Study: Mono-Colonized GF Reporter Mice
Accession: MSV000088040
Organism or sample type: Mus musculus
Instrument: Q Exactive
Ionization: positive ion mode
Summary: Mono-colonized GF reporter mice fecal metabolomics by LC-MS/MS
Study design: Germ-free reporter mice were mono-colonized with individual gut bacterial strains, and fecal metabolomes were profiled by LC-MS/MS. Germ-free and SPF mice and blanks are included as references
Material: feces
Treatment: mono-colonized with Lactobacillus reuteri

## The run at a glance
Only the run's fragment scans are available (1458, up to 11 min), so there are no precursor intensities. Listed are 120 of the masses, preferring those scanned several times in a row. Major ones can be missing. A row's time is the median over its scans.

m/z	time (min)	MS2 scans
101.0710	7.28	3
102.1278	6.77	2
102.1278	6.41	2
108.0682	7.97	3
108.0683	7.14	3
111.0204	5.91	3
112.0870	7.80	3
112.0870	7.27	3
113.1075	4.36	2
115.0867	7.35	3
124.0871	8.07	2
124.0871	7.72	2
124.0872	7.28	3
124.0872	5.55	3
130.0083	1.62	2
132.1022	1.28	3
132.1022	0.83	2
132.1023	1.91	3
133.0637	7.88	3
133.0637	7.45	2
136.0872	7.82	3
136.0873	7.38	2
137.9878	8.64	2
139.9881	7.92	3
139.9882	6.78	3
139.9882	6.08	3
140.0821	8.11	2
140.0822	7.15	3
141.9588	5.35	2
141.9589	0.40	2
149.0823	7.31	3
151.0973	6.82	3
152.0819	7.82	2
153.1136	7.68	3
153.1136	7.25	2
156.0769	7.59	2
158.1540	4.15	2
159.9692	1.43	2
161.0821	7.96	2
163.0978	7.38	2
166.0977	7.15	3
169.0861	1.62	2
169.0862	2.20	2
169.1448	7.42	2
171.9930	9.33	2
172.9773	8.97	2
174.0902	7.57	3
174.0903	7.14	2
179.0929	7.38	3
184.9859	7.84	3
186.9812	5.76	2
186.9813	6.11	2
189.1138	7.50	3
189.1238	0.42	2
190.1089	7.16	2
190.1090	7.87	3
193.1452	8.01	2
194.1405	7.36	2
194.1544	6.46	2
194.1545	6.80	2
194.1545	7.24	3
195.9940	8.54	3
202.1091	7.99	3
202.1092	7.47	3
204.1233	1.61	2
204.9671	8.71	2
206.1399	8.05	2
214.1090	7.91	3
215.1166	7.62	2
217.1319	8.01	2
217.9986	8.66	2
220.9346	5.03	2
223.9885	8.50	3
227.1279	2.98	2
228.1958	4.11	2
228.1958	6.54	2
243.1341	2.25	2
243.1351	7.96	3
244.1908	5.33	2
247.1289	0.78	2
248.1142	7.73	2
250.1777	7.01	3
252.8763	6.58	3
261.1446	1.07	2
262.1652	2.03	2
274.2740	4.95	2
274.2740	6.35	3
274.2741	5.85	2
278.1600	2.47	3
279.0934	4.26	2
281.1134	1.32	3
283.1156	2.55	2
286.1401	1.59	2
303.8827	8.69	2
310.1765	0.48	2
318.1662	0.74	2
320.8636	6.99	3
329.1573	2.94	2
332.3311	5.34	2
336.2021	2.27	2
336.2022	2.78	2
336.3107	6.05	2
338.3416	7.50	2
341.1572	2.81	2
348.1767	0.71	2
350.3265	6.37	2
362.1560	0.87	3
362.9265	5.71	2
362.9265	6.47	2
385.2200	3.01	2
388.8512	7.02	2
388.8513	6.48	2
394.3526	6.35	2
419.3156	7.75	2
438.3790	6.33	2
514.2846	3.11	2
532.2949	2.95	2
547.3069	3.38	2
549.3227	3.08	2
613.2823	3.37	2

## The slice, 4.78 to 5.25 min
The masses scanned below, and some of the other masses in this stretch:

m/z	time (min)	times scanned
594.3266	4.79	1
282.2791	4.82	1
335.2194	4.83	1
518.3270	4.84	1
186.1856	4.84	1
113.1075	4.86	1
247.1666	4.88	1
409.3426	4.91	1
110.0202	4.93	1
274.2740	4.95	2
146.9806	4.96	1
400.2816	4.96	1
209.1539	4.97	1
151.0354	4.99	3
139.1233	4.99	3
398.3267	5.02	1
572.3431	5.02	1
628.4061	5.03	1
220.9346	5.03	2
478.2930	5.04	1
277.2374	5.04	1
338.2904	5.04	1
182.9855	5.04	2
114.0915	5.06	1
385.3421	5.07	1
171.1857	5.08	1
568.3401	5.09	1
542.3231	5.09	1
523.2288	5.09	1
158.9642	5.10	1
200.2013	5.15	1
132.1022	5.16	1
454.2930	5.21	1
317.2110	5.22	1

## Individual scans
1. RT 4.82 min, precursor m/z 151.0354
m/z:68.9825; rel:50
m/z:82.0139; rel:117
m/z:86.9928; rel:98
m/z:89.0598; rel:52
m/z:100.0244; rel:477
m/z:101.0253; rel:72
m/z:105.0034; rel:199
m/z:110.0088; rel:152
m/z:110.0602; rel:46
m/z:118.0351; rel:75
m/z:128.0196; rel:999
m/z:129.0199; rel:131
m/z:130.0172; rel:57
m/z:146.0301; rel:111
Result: Likely magnesium adduct ion: MgC5H7N2O2+.

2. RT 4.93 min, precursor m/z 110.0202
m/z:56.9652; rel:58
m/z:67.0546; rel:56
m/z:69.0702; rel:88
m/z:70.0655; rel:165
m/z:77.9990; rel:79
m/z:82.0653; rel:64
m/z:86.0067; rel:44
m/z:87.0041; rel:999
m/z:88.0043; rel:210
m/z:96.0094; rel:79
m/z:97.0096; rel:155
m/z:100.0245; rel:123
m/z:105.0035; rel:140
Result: Reads as inorganic or metal-containing ion.

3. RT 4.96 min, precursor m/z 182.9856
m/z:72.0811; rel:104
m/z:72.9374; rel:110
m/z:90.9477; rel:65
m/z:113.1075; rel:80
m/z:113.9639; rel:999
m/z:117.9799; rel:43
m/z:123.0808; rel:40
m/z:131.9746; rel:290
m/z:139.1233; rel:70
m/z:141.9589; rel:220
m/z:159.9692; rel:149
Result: Reads as inorganic or metal-containing ion.

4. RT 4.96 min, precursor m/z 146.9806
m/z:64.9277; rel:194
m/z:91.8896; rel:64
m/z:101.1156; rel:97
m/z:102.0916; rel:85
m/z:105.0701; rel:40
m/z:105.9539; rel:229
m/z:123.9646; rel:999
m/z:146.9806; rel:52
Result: Reads as inorganic or metal-containing ion.

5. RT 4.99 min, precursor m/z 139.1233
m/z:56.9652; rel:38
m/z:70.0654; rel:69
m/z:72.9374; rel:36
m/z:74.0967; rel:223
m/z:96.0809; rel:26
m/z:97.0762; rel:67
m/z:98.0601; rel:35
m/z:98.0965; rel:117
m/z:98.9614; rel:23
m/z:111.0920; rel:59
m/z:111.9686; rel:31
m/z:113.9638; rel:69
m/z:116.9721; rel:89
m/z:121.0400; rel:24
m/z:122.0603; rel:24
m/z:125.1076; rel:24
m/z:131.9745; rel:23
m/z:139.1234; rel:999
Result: Best ion formula, uncertain: C8H15N2+. The call may need more than this one scan.

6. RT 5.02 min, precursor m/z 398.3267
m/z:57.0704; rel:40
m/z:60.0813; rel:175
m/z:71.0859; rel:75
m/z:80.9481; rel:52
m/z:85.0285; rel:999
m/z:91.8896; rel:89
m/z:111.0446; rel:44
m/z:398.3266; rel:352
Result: Fragment formulas: 85.0285 C4H5O2+, 60.0813 C3H10N+. Probably CAR 16:1, C23H44NO4, as [M]+.

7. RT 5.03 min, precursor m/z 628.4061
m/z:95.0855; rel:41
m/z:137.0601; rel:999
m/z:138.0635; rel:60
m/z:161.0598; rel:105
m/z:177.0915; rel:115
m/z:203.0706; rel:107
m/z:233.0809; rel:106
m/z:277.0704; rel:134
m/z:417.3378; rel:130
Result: Peaks explained: 277.0704 C14H13O6+, 137.0601 C8H9O2+. Best ion formula, uncertain: C33H58NO10+.

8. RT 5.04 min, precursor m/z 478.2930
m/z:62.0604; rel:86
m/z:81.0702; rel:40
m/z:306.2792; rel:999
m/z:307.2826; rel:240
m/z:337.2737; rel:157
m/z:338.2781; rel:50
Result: Assigned product ions: 337.2737 C21H37O3+, 306.2792 C20H36NO+, 62.0604 C2H8NO+. Tentatively GP-NAE 18:2, CCCCCC=CCC=CCCCCCCCC(=O)NCCOP(=O)(O)OCC(O)CO or a related isomer (C23H44NO7P, [M+H]+).

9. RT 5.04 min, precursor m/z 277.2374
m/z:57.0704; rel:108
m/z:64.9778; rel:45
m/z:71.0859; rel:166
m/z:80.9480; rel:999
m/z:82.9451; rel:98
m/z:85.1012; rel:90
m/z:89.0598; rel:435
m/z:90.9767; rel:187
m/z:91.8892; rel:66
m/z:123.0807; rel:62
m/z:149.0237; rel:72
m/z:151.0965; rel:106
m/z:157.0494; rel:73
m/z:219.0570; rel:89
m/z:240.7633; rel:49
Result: Assigned product ions: 151.0965 C6H15O4+, 123.0807 C8H11O+, 85.1012 C6H13+, 71.0859 C5H11+, 57.0704 C4H9+. Ion formula C15H33O4+; adduct and structure open. Much of the strong signal is not assigned to this ion.

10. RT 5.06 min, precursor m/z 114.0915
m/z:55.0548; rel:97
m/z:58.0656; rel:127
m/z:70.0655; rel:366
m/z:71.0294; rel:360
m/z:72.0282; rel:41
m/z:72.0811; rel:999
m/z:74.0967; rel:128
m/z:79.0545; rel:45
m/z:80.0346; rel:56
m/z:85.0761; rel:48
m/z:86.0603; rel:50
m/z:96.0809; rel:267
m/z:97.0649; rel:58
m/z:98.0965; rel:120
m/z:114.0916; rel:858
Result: C6H12NO+; most likely C6H11NO as [M+H]+. No structure assigned.
Ranked candidates for C6H11NO [M+H]+:
3-iminohexan-2-one, CCCC(=N)C(C)=O: 0.08
2-Acetylpyrrolidine, CC(=O)C1CCCN1: 0.05
5-iminohexan-2-one, CC(=N)CCC(C)=O: 0.03
none of these: 0.84

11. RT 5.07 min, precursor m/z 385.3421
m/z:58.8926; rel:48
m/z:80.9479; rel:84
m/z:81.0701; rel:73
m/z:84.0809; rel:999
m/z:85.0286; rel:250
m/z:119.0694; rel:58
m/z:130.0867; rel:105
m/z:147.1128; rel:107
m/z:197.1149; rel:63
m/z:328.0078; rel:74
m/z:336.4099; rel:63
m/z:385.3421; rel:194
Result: C22H45N2O3+; most likely C22H44N2O3 as [M+H]+. No structure assigned. Class: Carboxylic acids and derivatives.
Ranked candidates for C22H44N2O3 [M+H]+:
2-amino-6-(hexadecanoylamino)hexanoic acid, CCCCCCCCCCCCCCCC(=O)NCCCCC(N)C(=O)O: 0.18
Lys-C16:0, CCCCCCCCCCCCCCCC(=O)NC(CCCCN)C(=O)O: 0.12
none of these: 0.70

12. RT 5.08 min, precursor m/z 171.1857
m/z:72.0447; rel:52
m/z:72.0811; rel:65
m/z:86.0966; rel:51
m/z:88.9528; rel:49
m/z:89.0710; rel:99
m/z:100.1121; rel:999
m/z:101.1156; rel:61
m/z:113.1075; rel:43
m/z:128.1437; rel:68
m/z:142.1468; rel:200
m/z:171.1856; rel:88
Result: Assigned product ions: 128.1437 C8H18N+, 100.1121 C6H14N+. C10H23N2+; most likely C10H22N2 as [M+H]+. No structure assigned.
Ranked candidates for C10H22N2 [M+H]+:
N,N,N',N'-tetraethylethene-1,2-diamine, CCN(C=CN(CC)CC)CC: 0.17
none of these: 0.83

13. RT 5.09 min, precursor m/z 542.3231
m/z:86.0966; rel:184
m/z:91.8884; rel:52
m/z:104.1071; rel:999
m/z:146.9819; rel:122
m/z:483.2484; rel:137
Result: Fragments: 483.2484 C23H41NaO7P+, 146.9819 C2H5NaO4P+, 104.1071 C5H14NO+, 86.0966 C5H12N+. C26H50NNaO7P+; most likely C26H50NO7P as [M+Na]+. No structure assigned.

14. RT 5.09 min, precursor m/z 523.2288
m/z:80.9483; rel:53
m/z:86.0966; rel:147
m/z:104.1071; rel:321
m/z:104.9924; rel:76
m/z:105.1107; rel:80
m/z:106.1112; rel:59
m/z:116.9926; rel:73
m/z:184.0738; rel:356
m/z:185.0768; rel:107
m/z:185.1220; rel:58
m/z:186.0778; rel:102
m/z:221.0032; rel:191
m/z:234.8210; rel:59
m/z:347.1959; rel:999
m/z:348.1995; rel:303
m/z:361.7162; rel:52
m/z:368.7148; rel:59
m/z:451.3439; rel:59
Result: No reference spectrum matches. No confident formula. Neutral losses: C6H8O6 to 347.1959. By mass alone: 104.1071 C5H14NO+, 86.0966 C5H12N+. Commonly read as 104.1071 (choline), though other structures fit.

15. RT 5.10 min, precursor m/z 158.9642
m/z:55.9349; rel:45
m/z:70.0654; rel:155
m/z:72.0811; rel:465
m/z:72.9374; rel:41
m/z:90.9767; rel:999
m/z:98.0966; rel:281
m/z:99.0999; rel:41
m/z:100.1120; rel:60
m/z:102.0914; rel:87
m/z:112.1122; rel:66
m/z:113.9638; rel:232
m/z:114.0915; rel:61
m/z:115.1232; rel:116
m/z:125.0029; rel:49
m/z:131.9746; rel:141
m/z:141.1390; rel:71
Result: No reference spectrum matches. No confident formula.

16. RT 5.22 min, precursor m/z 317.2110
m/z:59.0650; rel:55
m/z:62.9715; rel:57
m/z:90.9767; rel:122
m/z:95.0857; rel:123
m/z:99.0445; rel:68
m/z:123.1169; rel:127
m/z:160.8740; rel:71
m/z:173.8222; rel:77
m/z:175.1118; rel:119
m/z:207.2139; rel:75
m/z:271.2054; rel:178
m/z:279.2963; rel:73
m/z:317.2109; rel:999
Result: Fragment formulas: 271.2054 C19H27O+, 175.1118 C12H15O+, 123.1169 C9H15+, 99.0445 C5H7O2+, 95.0857 C7H11+. Ion formula C20H29O3+; adduct and structure open.

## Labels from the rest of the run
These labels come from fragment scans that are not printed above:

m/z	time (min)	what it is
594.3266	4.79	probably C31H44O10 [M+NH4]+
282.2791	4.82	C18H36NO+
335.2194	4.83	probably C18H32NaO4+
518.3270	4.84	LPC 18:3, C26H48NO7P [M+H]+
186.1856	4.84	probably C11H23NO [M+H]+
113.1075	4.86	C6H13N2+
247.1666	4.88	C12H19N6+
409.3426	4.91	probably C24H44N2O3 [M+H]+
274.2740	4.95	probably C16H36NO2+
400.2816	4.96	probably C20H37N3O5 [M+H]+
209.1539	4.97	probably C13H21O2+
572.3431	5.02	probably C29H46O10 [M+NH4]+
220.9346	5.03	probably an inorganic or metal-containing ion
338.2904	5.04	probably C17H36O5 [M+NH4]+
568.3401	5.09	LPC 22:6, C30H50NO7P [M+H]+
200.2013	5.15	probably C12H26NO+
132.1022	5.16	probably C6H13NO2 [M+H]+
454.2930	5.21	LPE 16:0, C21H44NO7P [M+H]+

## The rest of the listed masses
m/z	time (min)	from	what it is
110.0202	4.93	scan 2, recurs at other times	probably an inorganic or metal-containing ion (perhaps background, or a peak's tail)
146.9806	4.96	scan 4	probably an inorganic or metal-containing ion
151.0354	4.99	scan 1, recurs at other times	probably a magnesium adduct ion (perhaps background, or a peak's tail)
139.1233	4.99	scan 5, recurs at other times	tentatively C8H15N2+ (perhaps background, or a peak's tail)
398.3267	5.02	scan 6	likely CAR 16:1, C23H44NO4 [M]+
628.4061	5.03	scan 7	tentatively C33H58NO10+
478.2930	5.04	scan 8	tentatively GP-NAE 18:2 or an isomer, C23H44NO7P [M+H]+
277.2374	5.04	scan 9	probably C15H33O4+ (the spectrum may be mixed)
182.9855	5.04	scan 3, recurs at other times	probably an inorganic or metal-containing ion (perhaps background, or a peak's tail)
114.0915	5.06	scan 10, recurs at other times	probably C6H11NO [M+H]+ (perhaps background, or a peak's tail)
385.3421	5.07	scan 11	probably C22H44N2O3 [M+H]+
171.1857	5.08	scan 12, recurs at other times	probably C10H22N2 [M+H]+ (perhaps background, or a peak's tail)
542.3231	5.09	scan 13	probably C26H50NO7P [M+Na]+
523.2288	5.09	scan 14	no label
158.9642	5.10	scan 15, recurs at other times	no label (perhaps background, or a peak's tail)
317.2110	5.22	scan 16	C20H29O3+